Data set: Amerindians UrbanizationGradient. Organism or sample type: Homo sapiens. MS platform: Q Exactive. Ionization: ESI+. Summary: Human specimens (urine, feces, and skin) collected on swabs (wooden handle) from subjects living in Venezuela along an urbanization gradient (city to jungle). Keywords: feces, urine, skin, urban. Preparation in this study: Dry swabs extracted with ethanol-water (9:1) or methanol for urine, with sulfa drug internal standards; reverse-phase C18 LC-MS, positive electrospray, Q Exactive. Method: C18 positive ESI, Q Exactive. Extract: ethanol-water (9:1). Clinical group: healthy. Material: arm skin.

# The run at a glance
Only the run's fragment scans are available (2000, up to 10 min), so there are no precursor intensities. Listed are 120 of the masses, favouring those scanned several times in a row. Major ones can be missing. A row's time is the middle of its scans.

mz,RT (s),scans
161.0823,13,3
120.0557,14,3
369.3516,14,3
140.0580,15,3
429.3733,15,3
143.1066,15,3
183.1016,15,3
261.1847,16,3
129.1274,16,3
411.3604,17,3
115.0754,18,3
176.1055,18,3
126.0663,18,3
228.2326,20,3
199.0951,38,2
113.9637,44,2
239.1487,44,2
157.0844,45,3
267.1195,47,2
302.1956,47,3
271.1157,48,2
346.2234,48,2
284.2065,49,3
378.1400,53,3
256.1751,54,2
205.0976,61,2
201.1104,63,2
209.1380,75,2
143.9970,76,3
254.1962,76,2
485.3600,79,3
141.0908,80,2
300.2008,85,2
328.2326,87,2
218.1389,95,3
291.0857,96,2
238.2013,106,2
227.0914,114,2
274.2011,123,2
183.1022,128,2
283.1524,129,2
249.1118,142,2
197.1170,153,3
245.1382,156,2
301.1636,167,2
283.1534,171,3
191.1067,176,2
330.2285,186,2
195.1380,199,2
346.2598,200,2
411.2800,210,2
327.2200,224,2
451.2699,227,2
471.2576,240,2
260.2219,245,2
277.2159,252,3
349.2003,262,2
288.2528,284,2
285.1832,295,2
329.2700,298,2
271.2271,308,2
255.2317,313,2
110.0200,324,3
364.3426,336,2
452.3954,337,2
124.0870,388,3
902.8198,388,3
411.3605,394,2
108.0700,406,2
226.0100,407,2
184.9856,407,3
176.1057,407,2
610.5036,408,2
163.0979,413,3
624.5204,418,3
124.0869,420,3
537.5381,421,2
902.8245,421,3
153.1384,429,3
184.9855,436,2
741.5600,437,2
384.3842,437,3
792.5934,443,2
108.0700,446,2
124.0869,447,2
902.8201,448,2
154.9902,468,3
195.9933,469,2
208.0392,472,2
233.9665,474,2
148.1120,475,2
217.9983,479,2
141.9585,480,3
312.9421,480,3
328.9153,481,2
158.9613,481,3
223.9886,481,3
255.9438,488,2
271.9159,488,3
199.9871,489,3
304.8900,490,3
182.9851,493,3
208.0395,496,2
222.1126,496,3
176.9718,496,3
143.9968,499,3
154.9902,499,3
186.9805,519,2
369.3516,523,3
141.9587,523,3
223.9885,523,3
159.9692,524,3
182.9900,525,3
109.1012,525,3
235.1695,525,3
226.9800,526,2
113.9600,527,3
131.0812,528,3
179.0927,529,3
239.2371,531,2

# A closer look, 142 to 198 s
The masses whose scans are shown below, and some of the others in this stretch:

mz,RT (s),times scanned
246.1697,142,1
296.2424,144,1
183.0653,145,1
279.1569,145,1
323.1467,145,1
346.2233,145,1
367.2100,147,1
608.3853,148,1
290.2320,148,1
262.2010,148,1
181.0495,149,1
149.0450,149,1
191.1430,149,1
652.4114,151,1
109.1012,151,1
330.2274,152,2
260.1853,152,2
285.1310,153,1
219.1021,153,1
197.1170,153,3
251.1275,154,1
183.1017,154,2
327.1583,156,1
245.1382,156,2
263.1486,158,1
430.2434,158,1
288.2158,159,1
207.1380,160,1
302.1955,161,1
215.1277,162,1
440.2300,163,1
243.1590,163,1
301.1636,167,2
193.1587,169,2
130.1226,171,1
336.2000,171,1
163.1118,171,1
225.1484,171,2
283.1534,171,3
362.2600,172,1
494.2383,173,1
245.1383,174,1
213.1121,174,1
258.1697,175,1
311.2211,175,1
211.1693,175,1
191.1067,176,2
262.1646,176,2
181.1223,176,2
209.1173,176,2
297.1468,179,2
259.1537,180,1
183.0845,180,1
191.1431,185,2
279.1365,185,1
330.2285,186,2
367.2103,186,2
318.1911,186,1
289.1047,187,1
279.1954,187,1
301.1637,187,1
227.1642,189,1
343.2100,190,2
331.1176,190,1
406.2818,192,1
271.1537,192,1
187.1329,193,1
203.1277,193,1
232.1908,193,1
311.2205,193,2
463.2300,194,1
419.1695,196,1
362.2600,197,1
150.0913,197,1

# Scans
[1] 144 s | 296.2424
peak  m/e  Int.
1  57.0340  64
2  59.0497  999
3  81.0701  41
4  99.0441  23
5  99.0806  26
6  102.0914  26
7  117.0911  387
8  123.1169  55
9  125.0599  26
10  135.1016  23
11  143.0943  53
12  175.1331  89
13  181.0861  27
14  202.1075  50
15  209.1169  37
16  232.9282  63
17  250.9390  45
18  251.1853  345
Ion C14H34NO5+, likely [M+NH4]+ of C14H30O5; structure open. Estimated probability 0.70.
Structure candidates for C14H30O5 [M+NH4]+, most likely first:
  0.39 CCOCC(C)OCC(C)OCC(C)OCC(C)O
  0.23 2-[2-[2-(2-ethoxypropoxy)propoxy]propoxy]propan-1-ol, CCOC(C)COC(C)COC(C)COC(C)CO
  0.38 not listed
Peaks:
  57.0340 = C3H5O+
  59.0497 = C3H7O+
  81.0701 = C6H9+
  117.0911 = C6H13O2+
  123.1169 = C9H15+
  251.1853 = C12H27O5+ (C2H7N lost)

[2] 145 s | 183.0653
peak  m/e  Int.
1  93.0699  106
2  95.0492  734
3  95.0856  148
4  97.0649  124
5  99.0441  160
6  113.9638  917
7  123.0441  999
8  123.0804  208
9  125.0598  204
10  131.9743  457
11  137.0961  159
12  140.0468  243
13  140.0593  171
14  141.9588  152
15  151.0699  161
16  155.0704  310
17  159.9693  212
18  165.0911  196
Tentatively Syringaldehyde, COc1cc(C=O)cc(OC)c1O or a related isomer (C9H10O4, [M+H]+). Estimated probability 0.54. Class: Phenols.
Structure candidates for C9H10O4 [M+H]+, most likely first:
  0.10 Syringaldehyde, COc1cc(C=O)cc(OC)c1O
  0.90 not listed
Peaks:
  93.0699 = C7H9+ (C2H2O4 lost)
  95.0492 = C6H7O+ (C3H4O3 lost)
  95.0856 = C7H11+ (C2O4 lost)
  97.0649 = C6H9O+ (C3H2O3 lost)
  99.0441 = C5H7O2+ (C4H4O2 lost)
  123.0441 = C7H7O2+ (C2H4O2 lost)
  125.0598 = C7H9O2+ (C2H2O2 lost)
  140.0468 = C7H8O3+•
  155.0704 = C8H11O3+ (CO lost)

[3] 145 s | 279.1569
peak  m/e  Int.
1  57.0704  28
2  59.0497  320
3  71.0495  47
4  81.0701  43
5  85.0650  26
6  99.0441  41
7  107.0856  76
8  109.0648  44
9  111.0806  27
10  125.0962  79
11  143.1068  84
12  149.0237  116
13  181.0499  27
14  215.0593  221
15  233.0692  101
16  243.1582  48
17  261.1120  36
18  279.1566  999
Ion C14H24NaO4+, likely [M+Na]+ of C14H24O4; structure open. Estimated probability 0.80.
Peaks:
  57.0704 = C4H9+
  59.0497 = C3H7O+
  71.0495 = C4H7O+
  81.0701 = C6H9+ (C8H15NaO4 lost)
  85.0650 = C5H9O+ (C9H15NaO3 lost)
  99.0441 = C5H7O2+ (C9H17NaO2 lost)
  107.0856 = C8H11+ (C6H13NaO4 lost)
  109.0648 = C7H9O+ (C7H15NaO3 lost)
  111.0806 = C7H11O+ (C7H13NaO3 lost)
  125.0962 = C8H13O+ (C6H11NaO3 lost)
  143.1068 = C8H15O2+ (C6H9NaO2 lost)
  279.1566 = precursor

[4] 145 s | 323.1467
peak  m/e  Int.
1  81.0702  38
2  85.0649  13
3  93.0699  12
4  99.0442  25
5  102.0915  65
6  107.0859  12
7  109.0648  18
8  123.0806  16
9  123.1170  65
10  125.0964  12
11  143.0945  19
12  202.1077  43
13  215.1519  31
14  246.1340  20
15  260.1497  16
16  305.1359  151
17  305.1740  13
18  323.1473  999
Ion C15H24NaO6+, likely [M+Na]+ of C15H24O6; structure open. A better scan would help confirm this. Estimated probability 0.71.
Peaks:
  81.0702 = C6H9+
  85.0649 = C5H9O+
  93.0699 = C7H9+
  99.0442 = C5H7O2+
  107.0859 = C8H11+
  109.0648 = C7H9O+
  123.0806 = C8H11O+
  123.1170 = C9H15+
  125.0964 = C8H13O+ (C7H11NaO5 lost)
  305.1359 = C15H22NaO5+ (H2O lost)
  323.1473 = precursor

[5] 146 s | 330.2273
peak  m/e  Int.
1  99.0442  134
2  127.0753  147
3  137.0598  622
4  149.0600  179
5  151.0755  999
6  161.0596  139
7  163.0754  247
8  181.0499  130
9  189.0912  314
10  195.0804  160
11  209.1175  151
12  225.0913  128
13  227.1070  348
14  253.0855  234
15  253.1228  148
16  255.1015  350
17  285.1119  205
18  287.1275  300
Ion formula probably C17H32NO5+. Estimated probability 0.67.
Peaks:
  99.0442 = C5H7O2+
  127.0753 = C7H11O2+
  137.0598 = C8H9O2+
  149.0600 = C9H9O2+
  151.0755 = C9H11O2+
  161.0596 = C10H9O2+
  163.0754 = C10H11O2+
  181.0499 = C9H9O4+

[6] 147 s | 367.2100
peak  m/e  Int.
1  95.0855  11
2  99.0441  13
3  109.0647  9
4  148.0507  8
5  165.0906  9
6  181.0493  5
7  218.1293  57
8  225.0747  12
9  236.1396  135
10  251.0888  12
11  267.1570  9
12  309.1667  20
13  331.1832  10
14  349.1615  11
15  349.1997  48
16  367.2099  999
Tentatively delta14-9-PhytoF, CCC(O)C=CC(O)C1CC(O)C(CCCCCCCC(=O)O)O1 or a related isomer (C18H32O6, [M+Na]+). Estimated probability 0.56.
Structure candidates for C18H32O6 [M+Na]+, most likely first:
  0.14 delta14-9-PhytoF, CCC(O)C=CC(O)C1CC(O)C(CCCCCCCC(=O)O)O1
  0.06 delta10-13-PhytoF, CCC1OC(C(O)C=CC(O)CCCCCCCC(=O)O)CC1O
  0.06 delta14-10-PhytoF, CCC(O)C=CC1OC(C(O)CCCCCCCC(=O)O)CC1O
  0.06 FA 18:2+4O, CCC(O)C1CC(O)C(C=CC(O)CCCCCCCC(=O)O)O1
  0.05 CCC(O)C1CC(O)C(CC=CCC(O)CCCCCC(=O)O)O1
  0.63 not listed
Peaks:
  95.0855 = C7H11+
  99.0441 = C5H7O2+
  109.0647 = C7H9O+
  165.0906 = C10H13O2+
  225.0747 = C9H14NaO5+ (C9H18O lost)
  251.0888 = C11H16NaO5+ (C7H16O lost)
  267.1570 = C13H24NaO4+ (C5H8O2 lost)
  309.1667 = C15H26NaO5+ (C3H6O lost)
  349.1997 = C18H30NaO5+ (H2O lost)
  367.2099 = precursor

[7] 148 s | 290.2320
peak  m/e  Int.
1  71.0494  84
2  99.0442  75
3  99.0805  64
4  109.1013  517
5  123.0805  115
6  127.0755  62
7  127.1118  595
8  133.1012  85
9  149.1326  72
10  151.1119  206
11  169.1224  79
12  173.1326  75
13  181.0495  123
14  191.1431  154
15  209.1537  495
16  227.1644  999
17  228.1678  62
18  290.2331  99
Ion C15H32NO4+, likely [M+NH4]+ of C15H28O4; structure open. Estimated probability 0.85.
Peaks:
  71.0494 = C4H7O+
  99.0442 = C5H7O2+
  99.0805 = C6H11O+ (C9H21NO3 lost)
  109.1013 = C8H13+
  123.0805 = C8H11O+
  127.0755 = C7H11O2+
  127.1118 = C8H15O+ (C7H17NO3 lost)
  133.1012 = C10H13+
  149.1326 = C11H17+
  151.1119 = C10H15O+
  173.1326 = C13H17+
  191.1431 = C13H19O+
  209.1537 = C13H21O2+
  227.1644 = C13H23O3+
  290.2331 = precursor

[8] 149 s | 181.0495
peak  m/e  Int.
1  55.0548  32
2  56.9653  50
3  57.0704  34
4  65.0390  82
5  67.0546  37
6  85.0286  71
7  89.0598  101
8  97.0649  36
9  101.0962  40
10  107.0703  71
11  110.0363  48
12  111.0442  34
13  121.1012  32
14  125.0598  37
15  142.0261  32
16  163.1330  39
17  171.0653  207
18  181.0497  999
Tentatively Syringic acid, COc1cc(C(=O)O)cc(OC)c1O (C9H10O5, [M+H-H2O]+).

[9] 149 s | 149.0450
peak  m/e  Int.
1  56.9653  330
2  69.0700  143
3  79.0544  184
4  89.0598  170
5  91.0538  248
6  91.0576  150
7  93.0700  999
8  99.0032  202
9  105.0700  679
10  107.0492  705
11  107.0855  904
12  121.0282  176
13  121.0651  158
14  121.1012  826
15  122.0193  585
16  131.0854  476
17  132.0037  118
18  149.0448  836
Low-mass fragments fit 91.0538 C7H7+, 89.0598 C4H9O2+, 79.0544 C6H7+.

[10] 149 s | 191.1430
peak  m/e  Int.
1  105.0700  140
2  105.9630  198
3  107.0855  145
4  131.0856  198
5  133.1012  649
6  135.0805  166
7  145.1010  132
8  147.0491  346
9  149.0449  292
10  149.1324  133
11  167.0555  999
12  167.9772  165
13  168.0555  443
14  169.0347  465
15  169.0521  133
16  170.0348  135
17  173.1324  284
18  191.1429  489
The ion is C13H19O+. Some main peaks are unassigned, so the spectrum may be mixed.

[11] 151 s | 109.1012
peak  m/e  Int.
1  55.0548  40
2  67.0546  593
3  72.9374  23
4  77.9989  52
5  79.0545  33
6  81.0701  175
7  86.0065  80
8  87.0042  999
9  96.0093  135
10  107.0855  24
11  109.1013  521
The ion is C8H13+. A better scan would help confirm this.

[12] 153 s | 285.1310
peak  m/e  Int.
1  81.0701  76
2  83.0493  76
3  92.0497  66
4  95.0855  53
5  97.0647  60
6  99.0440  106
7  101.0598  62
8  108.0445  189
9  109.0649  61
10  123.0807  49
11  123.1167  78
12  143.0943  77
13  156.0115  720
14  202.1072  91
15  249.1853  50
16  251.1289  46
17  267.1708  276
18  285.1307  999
The ion is C12H22NaO6+. This ion alone may not settle the call. Some main peaks are unassigned, so the spectrum may be mixed.

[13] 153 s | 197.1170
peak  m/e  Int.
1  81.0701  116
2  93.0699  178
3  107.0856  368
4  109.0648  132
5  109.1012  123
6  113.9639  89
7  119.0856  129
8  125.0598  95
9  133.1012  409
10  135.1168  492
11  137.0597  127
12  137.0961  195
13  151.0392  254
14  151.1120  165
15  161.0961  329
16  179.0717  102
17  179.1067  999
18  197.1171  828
[M+H]+ of C11H16O3, probably Loliolide, CC1(C)CC(O)CC2(C)OC(=O)C=C12. Estimated probability 0.82. Class: Benzofurans.
Structure candidates for C11H16O3 [M+H]+, most likely first:
  0.82 Loliolide, CC1(C)CC(O)CC2(C)OC(=O)C=C12
  0.18 not listed
Peaks:
  81.0701 = C6H9+ (C5H8O3 lost)
  93.0699 = C7H9+ (C4H8O3 lost)
  107.0856 = C8H11+ (C3H6O3 lost)
  109.0648 = C7H9O+ (C4H8O2 lost)
  109.1012 = C8H13+ (C3H4O3 lost)
  119.0856 = C9H11+ (C2H6O3 lost)
  125.0598 = C7H9O2+ (C4H8O lost)
  133.1012 = C10H13+ (CH2O2 + H2O lost)
  135.1168 = C10H15+ (CH2O3 lost)
  137.0597 = C8H9O2+ (C3H8O lost)
  137.0961 = C9H13O+ (C2H4O2 lost)
  151.1120 = C10H15O+ (CH2O2 lost)
  161.0961 = C11H13O+ (2 H2O lost)
  179.1067 = C11H15O2+ (H2O lost)
  197.1171 = precursor

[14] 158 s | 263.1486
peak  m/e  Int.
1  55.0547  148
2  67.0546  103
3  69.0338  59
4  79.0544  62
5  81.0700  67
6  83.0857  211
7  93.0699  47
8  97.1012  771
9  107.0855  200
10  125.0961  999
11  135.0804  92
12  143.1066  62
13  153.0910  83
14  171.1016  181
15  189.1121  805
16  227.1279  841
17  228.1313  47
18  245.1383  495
Level 3: C12H22O6 | [M+H]+ | MG 9:1;O2 or isomer. Class: monoacylglycerol.
Peaks:
  55.0547 = C4H7+
  67.0546 = C5H7+ (C7H16O6 lost)
  69.0338 = C4H5O+ (C8H18O5 lost)
  79.0544 = C6H7+
  81.0700 = C6H9+ (C6H14O6 lost)
  83.0857 = C6H11+ (C6H12O6 lost)
  93.0699 = C7H9+
  97.1012 = C7H13+ (C5H10O6 lost)
  107.0855 = C8H11+
  125.0961 = C8H13O+ (C4H10O5 lost)
  135.0804 = C9H11O+
  143.1066 = C8H15O2+ (C4H8O4 lost)
  153.0910 = C9H13O2+
  171.1016 = C9H15O3+ (C3H8O3 lost)
  189.1121 = C9H17O4+ (C3H6O2 lost)
  227.1279 = C12H19O4+ (2 H2O lost)
  245.1383 = C12H21O5+ (H2O lost)

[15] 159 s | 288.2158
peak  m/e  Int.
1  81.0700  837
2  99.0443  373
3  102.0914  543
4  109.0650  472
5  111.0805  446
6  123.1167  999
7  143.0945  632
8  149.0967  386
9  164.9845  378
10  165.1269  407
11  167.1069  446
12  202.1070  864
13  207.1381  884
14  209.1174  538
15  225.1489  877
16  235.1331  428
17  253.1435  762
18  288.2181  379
Ion formula probably C15H30NO4+. Estimated probability 0.78.
Peaks:
  81.0700 = C6H9+
  99.0443 = C5H7O2+ (C10H23NO2 lost)
  109.0650 = C7H9O+
  111.0805 = C7H11O+ (C8H19NO3 lost)
  123.1167 = C9H15+ (C6H15NO4 lost)
  149.0967 = C10H13O+
  202.1070 = C9H16NO4+ (C6H14 lost)
  207.1381 = C13H19O2+
  225.1489 = C13H21O3+
  288.2181 = precursor

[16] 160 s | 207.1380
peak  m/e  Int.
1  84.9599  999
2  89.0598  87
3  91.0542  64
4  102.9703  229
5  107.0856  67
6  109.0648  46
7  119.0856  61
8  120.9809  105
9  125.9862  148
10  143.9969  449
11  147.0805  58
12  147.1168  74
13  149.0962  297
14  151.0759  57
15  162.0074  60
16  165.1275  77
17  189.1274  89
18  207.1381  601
The ion is C13H19O2+. Some main peaks are unassigned, so the spectrum may be mixed.

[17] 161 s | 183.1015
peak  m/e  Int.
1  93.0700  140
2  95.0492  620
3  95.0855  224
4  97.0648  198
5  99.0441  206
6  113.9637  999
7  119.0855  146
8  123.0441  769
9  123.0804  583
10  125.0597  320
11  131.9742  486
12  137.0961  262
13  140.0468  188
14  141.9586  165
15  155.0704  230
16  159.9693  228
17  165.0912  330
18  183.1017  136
Ion C10H15O3+, likely [M+H]+ of C10H14O3; structure open. Estimated probability 0.80.
Peaks:
  93.0700 = C7H9+ (C3H6O3 lost)
  95.0492 = C6H7O+ (C4H8O2 lost)
  95.0855 = C7H11+ (C3H4O3 lost)
  97.0648 = C6H9O+ (C4H6O2 lost)
  99.0441 = C5H7O2+ (C5H8O lost)
  119.0855 = C9H11+ (CH2O2 + H2O lost)
  123.0441 = C7H7O2+ (C3H8O lost)
  123.0804 = C8H11O+ (C2H4O2 lost)
  125.0597 = C7H9O2+ (C3H6O lost)
  137.0961 = C9H13O+ (CH2O2 lost)
  140.0468 = C7H8O3+•
  155.0704 = C8H11O3+ (C2H4 lost)
  165.0912 = C10H13O2+ (H2O lost)
  183.1017 = precursor

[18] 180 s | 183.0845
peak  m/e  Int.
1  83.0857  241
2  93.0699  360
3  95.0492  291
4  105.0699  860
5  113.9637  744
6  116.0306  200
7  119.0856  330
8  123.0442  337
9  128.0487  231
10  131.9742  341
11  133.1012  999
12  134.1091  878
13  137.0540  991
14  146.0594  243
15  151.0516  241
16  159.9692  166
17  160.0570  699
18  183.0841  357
Ion formula probably C10H15OS+. Possibly formed in the source.

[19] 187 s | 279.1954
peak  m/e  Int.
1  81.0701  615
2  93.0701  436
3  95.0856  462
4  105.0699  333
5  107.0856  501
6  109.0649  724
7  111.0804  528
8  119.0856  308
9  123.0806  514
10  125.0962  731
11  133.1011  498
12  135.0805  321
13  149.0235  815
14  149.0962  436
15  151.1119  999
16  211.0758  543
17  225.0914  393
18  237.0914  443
The ion is C17H27O3+. Estimated probability 1.00.
Peaks:
  81.0701 = C6H9+ (C11H18O3 lost)
  93.0701 = C7H9+ (C10H18O3 lost)
  95.0856 = C7H11+ (C10H16O3 lost)
  105.0699 = C8H9+ (C9H18O3 lost)
  107.0856 = C8H11+ (C9H16O3 lost)
  109.0649 = C7H9O+ (C10H18O2 lost)
  111.0804 = C7H11O+ (C10H16O2 lost)
  119.0856 = C9H11+ (C8H16O3 lost)
  123.0806 = C8H11O+ (C9H16O2 lost)
  125.0962 = C8H13O+ (C9H14O2 lost)
  133.1011 = C10H13+ (C7H14O3 lost)
  135.0805 = C9H11O+ (C8H16O2 lost)
  149.0962 = C10H13O+ (C7H14O2 lost)
  151.1119 = C10H15O+ (C7H12O2 lost)

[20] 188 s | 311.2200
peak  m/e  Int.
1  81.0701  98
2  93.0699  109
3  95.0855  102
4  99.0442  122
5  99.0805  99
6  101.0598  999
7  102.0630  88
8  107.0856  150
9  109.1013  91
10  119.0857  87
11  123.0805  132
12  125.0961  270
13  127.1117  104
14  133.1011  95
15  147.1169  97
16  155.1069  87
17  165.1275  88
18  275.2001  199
The ion is C18H31O4+. Estimated probability 0.99.
Peaks:
  81.0701 = C6H9+
  93.0699 = C7H9+
  95.0855 = C7H11+
  99.0442 = C5H7O2+
  99.0805 = C6H11O+
  101.0598 = C5H9O2+
  107.0856 = C8H11+
  109.1013 = C8H13+
  119.0857 = C9H11+ (C9H20O4 lost)
  123.0805 = C8H11O+ (C10H20O3 lost)
  125.0961 = C8H13O+ (C10H18O3 lost)
  127.1117 = C8H15O+ (C10H16O3 lost)
  133.1011 = C10H13+ (C8H18O4 lost)
  147.1169 = C11H15+ (C7H16O4 lost)
  155.1069 = C9H15O2+ (C9H16O2 lost)
  165.1275 = C11H17O+ (C7H14O3 lost)
  275.2001 = C18H27O2+ (2 H2O lost)

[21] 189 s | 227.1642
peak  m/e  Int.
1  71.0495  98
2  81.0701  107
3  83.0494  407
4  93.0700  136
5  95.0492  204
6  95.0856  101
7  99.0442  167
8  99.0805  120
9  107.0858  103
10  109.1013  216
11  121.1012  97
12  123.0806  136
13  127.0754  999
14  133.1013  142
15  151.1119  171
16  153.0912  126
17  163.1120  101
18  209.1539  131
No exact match. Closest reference: 7-methylidene-10-oxo-4-propan-2-ylundec-5-enoic acid, C=C(C=CC(CCC(=O)O)C(C)C)CCC(C)=O ([M+H]+ 253.1798), shifted by -26.0157 (-C2H2). 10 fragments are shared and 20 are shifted. That gives C13H22O3 ([M+H]+). The formula is firmer than the structure.
Peaks:
  71.0495 = C4H7O+ (C9H16O2 lost)
  81.0701 = C6H9+ (C7H14O3 lost)
  83.0494 = C5H7O+ (C8H16O2 lost)
  93.0700 = C7H9+ (C6H14O3 lost)
  95.0492 = C6H7O+ (C7H16O2 lost)
  95.0856 = C7H11+ (C6H12O3 lost)
  99.0442 = C5H7O2+ (C8H16O lost)
  107.0858 = C8H11+ (C5H12O3 lost)
  109.1013 = C8H13+ (C5H10O3 lost)
  123.0806 = C8H11O+ (C5H12O2 lost)
  127.0754 = C7H11O2+ (C6H12O lost)
  133.1013 = C10H13+
  151.1119 = C10H15O+ (C3H8O2 lost)
  153.0912 = C9H13O2+ (C4H10O lost)
  163.1120 = C11H15O+
  209.1539 = C13H21O2+ (H2O lost)

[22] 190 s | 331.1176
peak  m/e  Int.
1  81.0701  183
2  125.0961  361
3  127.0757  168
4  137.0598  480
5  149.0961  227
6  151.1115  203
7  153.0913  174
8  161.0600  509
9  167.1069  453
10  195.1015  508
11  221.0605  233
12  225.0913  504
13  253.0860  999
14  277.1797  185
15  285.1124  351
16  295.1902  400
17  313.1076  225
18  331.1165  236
Ion C18H19O6+, likely [M+H]+ of C18H18O6; structure open. Estimated probability 0.95.
Structure candidates for C18H18O6 [M+H]+, most likely first:
  0.37 Ficusal, COc1cc(C2Oc3c(OC)cc(C=O)cc3C2CO)ccc1O
  0.04 COc1cc(O)cc(C2Oc3c(OC)cc(C=O)cc3C2CO)c1
  0.03 3,4-bis(4-hydroxy-3-methoxyphenyl)oxolan-2-one, COc1cc(C2COC(=O)C2c2ccc(O)c(OC)c2)ccc1O
  0.56 not listed
Peaks:
  81.0701 = C6H9+
  125.0961 = C8H13O+
  127.0757 = C7H11O2+
  137.0598 = C8H9O2+ (C10H10O4 lost)
  149.0961 = C10H13O+ (C8H6O5 lost)
  151.1115 = C10H15O+ (C8H4O5 lost)
  153.0913 = C9H13O2+ (C9H6O4 lost)
  161.0600 = C10H9O2+ (C8H10O4 lost)
  167.1069 = C10H15O2+ (C8H4O4 lost)
  195.1015 = C11H15O3+ (C7H4O3 lost)
  221.0605 = C15H9O2+
  225.0913 = C15H13O2+ (C3H6O4 lost)
  253.0860 = C16H13O3+ (C2H6O3 lost)
  285.1124 = C17H17O4+ (CH2O2 lost)
  313.1076 = C18H17O5+ (H2O lost)
  331.1165 = precursor

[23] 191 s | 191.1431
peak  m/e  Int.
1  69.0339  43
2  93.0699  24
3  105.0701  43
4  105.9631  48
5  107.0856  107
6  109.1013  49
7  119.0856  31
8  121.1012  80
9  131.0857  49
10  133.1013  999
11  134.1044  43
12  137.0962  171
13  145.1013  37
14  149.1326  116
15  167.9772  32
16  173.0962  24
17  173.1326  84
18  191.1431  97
The ion is C13H19O+. Estimated probability 1.00.
Structure candidates, most likely first:
  0.05 CC1=CC(=O)CC(C)(C)C1C=CC(C)O as [M+H-H2O]+
  0.05 4-(2,6,6-Trimethylcyclohexa-1,3-dienyl)but-3-en-2-one, CC(=O)C=CC1=C(C)C=CCC1(C)C as [M+H]+
  0.04 CC(=O)C=CC1C(C)=CCC(O)C1(C)C as [M+H-H2O]+
  0.03 Megastigmatrienone, C=CC=CC1C(C)=CC(=O)CC1(C)C as [M+H]+
  0.83 not listed
Peaks:
  69.0339 = C4H5O+ (C9H14 lost)
  105.0701 = C8H9+ (C5H10O lost)
  107.0856 = C8H11+ (C5H8O lost)
  109.1013 = C8H13+ (C5H6O lost)
  131.0857 = C10H11+ (C3H8O lost)
  133.1013 = C10H13+ (C3H6O lost)
  137.0962 = C9H13O+ (C4H6 lost)
  149.1326 = C11H17+ (C2H2O lost)
  173.1326 = C13H17+ (H2O lost)
  191.1431 = precursor

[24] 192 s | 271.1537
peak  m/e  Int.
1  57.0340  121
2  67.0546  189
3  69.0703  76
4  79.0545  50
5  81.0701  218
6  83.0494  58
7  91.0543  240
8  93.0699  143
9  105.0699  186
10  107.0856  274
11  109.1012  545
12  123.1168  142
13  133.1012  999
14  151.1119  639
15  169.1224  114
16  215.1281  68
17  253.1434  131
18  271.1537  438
The ion is C14H23O5+. Estimated probability 0.99.
Peaks:
  57.0340 = C3H5O+
  67.0546 = C5H7+
  69.0703 = C5H9+
  79.0545 = C6H7+ (C8H16O5 lost)
  81.0701 = C6H9+ (C8H14O5 lost)
  83.0494 = C5H7O+ (C9H16O4 lost)
  91.0543 = C7H7+ (C7H16O5 lost)
  93.0699 = C7H9+ (C7H14O5 lost)
  105.0699 = C8H9+ (C6H14O5 lost)
  107.0856 = C8H11+ (C6H12O5 lost)
  109.1012 = C8H13+ (C6H10O5 lost)
  123.1168 = C9H15+ (C5H8O5 lost)
  133.1012 = C10H13+ (C4H10O5 lost)
  151.1119 = C10H15O+ (C4H8O4 lost)
  169.1224 = C10H17O2+ (C4H6O3 lost)
  215.1281 = C11H19O4+ (C3H4O lost)
  253.1434 = C14H21O4+ (H2O lost)
  271.1537 = precursor

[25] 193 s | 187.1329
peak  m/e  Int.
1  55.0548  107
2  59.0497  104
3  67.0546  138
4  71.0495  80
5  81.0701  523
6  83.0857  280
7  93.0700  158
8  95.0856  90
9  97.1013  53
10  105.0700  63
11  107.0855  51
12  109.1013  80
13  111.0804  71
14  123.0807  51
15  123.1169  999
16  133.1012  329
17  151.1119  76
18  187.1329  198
Ion C10H19O3+, likely [M+H]+ of C10H18O3; structure open. Estimated probability 0.96.
Peaks:
  55.0548 = C4H7+ (C6H12O3 lost)
  59.0497 = C3H7O+ (C7H12O2 lost)
  67.0546 = C5H7+ (C5H12O3 lost)
  71.0495 = C4H7O+ (C6H12O2 lost)
  81.0701 = C6H9+ (C4H10O3 lost)
  83.0857 = C6H11+ (C4H8O3 lost)
  93.0700 = C7H9+
  95.0856 = C7H11+ (C3H8O3 lost)
  97.1013 = C7H13+ (C3H6O3 lost)
  105.0700 = C8H9+
  107.0855 = C8H11+
  109.1013 = C8H13+ (C2H6O3 lost)
  111.0804 = C7H11O+ (C3H8O2 lost)
  123.0807 = C8H11O+
  123.1169 = C9H15+ (CH2O2 + H2O lost)
  133.1012 = C10H13+ (3 H2O lost)
  151.1119 = C10H15O+ (2 H2O lost)
  187.1329 = precursor

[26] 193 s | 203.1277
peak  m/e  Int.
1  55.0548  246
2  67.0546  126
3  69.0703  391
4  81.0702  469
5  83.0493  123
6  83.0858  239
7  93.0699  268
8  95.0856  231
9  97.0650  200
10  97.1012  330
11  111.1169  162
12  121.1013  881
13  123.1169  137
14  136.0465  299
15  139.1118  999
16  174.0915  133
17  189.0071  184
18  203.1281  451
Ion C10H19O4+, likely [M+H]+ of C10H18O4; structure open. Estimated probability 0.94. Class: Fatty Acyls.
Structure candidates for C10H18O4 [M+H]+, most likely first:
  0.49 Sebacic acid, O=C(O)CCCCCCCCC(=O)O
  0.51 not listed
Peaks:
  55.0548 = C4H7+ (C6H12O4 lost)
  67.0546 = C5H7+ (C5H12O4 lost)
  69.0703 = C5H9+ (C5H10O4 lost)
  81.0702 = C6H9+ (C4H10O4 lost)
  83.0493 = C5H7O+ (C5H12O3 lost)
  83.0858 = C6H11+ (C4H8O4 lost)
  93.0699 = C7H9+
  95.0856 = C7H11+ (C3H8O4 lost)
  97.0650 = C6H9O+ (C4H10O3 lost)
  97.1012 = C7H13+ (C3H6O4 lost)
  111.1169 = C8H15+ (C2H4O4 lost)
  123.1169 = C9H15+ (CH4O4 lost)
  139.1118 = C9H15O+ (CH2O2 + H2O lost)
  203.1281 = precursor

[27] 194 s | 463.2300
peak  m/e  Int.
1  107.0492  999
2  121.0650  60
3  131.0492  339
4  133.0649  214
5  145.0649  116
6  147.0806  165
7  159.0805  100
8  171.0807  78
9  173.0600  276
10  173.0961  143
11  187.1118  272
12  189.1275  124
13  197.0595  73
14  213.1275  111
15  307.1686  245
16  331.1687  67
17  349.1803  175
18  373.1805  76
C25H34O8, seen as [M+H]+. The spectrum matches 2-[1,7-bis(4-hydroxyphenyl)heptan-3-yloxy]-6-(hydroxymethyl)oxane-3,4,5-triol, C1(O)C(CO)OC(OC(CCCCc2ccc(O)cc2)CCc2ccc(O)cc2)C(O)C1O (MSI level 2). No standard was run, so an isomer is possible. Class: Diarylheptanoids.
Peaks:
  107.0492 = C7H7O+
  121.0650 = C8H9O+
  131.0492 = C9H7O+
  133.0649 = C9H9O+
  145.0649 = C10H9O+
  147.0806 = C10H11O+
  159.0805 = C11H11O+
  171.0807 = C12H11O+
  173.0600 = C11H9O2+
  173.0961 = C12H13O+
  187.1118 = C13H15O+
  189.1275 = C13H17O+
  197.0595 = C13H9O2+
  213.1275 = C15H17O+
  349.1803 = C23H25O3+
  373.1805 = C25H25O3+

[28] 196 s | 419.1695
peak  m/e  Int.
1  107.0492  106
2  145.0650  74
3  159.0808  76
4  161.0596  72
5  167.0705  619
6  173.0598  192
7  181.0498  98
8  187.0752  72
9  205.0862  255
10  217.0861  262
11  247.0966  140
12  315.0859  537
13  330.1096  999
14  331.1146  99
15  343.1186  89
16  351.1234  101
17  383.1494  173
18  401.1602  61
C22H26O8, [M+H]+: syringaresinol or an isomer (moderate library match). COc1cc(C2OCC3C(c4cc(OC)c(O)c(OC)c4)OCC23)cc(OC)c1O. Class: Furanoid lignans.
Peaks:
  107.0492 = C7H7O+
  145.0650 = C10H9O+
  167.0705 = C9H11O3+
  173.0598 = C11H9O2+
  181.0498 = C9H9O4+
  187.0752 = C12H11O2+
  205.0862 = C12H13O3+
  217.0861 = C13H13O3+
  247.0966 = C14H15O4+ (C8H12O4 lost)
  315.0859 = C17H15O6+ (C5H12O2 lost)
  330.1096 = C18H18O6+•
  343.1186 = C19H19O6+ (C3H8O2 lost)
  351.1234 = C21H19O5+

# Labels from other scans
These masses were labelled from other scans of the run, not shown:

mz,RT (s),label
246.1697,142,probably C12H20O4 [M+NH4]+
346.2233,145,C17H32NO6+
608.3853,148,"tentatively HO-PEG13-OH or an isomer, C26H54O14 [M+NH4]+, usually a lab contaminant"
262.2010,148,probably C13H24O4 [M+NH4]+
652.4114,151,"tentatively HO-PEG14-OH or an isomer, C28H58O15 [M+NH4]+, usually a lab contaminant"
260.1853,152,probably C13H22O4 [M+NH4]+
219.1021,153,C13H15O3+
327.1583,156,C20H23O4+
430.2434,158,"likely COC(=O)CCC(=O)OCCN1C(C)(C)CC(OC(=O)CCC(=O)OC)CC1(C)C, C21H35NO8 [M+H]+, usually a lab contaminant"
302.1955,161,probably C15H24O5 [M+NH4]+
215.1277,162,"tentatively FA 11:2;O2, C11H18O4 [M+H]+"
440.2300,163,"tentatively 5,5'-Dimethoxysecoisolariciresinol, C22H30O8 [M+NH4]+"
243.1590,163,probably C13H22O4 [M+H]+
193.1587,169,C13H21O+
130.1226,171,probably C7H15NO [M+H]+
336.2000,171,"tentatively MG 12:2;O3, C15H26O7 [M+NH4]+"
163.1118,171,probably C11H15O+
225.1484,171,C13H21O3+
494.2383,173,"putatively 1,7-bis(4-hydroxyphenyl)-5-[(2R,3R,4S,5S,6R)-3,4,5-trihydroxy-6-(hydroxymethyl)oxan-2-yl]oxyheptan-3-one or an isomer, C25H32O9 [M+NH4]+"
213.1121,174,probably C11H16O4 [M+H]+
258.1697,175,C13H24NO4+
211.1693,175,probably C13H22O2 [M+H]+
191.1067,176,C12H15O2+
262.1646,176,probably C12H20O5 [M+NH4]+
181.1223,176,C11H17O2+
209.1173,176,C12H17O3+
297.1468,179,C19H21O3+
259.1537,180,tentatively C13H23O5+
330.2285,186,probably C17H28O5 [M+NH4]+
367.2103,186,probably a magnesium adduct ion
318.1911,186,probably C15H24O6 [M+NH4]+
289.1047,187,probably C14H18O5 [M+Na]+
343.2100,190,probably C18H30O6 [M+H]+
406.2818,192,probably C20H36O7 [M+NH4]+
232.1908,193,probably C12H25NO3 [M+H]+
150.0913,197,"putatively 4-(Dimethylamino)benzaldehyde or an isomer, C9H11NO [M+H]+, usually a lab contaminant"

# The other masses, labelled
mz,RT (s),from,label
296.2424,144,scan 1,probably C14H30O5 [M+NH4]+
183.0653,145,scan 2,"tentatively Syringaldehyde or an isomer, C9H10O4 [M+H]+"
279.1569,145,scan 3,probably C14H24O4 [M+Na]+
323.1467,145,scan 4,probably C15H24O6 [M+Na]+
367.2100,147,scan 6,"tentatively delta14-9-PhytoF or an isomer, C18H32O6 [M+Na]+"
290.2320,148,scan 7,probably C15H28O4 [M+NH4]+
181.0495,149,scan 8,"tentatively Syringic acid, C9H10O5 [M+H-H2O]+"
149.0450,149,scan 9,unlabelled
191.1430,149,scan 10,probably C13H19O+ (the spectrum may be mixed)
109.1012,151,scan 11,probably C8H13+
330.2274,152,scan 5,tentatively C17H32NO5+
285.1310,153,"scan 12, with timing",probably [M+Na]+ of the molecule that gives 263.1486 (tentatively MG 9:1;O2 or an isomer)
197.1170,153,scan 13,"likely Loliolide, C11H16O3 [M+H]+"
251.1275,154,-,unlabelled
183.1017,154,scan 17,probably C10H14O3 [M+H]+
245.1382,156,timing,probably [M+H-H2O]+ of the molecule that gives 263.1486 (tentatively MG 9:1;O2 or an isomer)
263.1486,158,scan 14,"tentatively MG 9:1;O2 or an isomer, C12H22O6 [M+H]+"
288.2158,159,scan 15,tentatively C15H30NO4+
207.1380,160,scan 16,probably C13H19O2+ (the spectrum may be mixed)
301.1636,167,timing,probably [M+H-H2O]+ of the molecule that gives 336.2000 (tentatively MG 12:2;O3)
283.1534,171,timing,probably [M+H-2H2O]+ of the molecule that gives 336.2000 (tentatively MG 12:2;O3)
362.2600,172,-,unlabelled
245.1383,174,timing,probably [M+H]+ of the molecule that gives 262.1646 (C12H20O5)
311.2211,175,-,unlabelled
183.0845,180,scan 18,tentatively C10H15OS+
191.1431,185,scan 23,C13H19O+
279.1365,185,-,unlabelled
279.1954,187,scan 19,C17H27O3+
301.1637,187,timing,probably [M+H]+ of the molecule that gives 318.1911 (C15H24O6)
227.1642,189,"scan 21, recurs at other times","probably C13H22O3 [M+H]+ (perhaps background, or a peak's tail)"
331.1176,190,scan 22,probably C18H18O6 [M+H]+
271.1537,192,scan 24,C14H23O5+
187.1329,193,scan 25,probably C10H18O3 [M+H]+
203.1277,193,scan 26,probably C10H18O4 [M+H]+
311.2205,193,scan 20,C18H31O4+
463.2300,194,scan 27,"putatively 2-[1,7-bis(4-hydroxyphenyl)heptan-3-yloxy]-6-(hydroxymethyl)oxane-3,4,5-triol or an isomer, C25H34O8 [M+H]+"
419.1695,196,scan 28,"tentatively syringaresinol or an isomer, C22H26O8 [M+H]+"
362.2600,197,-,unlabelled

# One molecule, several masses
- At 158 s, 3 masses probably come from one molecule, tentatively MG 9:1;O2 or an isomer (C12H22O6): 263.1486 [M+H]+, 285.1310 [M+Na]+ and 245.1382 [M+H-H2O]+.
- At 171 s, 3 masses probably come from one molecule, tentatively MG 12:2;O3 (C15H26O7): 336.2000 [M+NH4]+, 301.1636 [M+H-H2O]+ and 283.1534 [M+H-2H2O]+.
- At 176 s, 2 masses probably come from one molecule, C12H20O5: 262.1646 [M+NH4]+ and 245.1383 [M+H]+.
- At 186 s, 2 masses probably come from one molecule, C15H24O6: 318.1911 [M+NH4]+ and 301.1637 [M+H]+.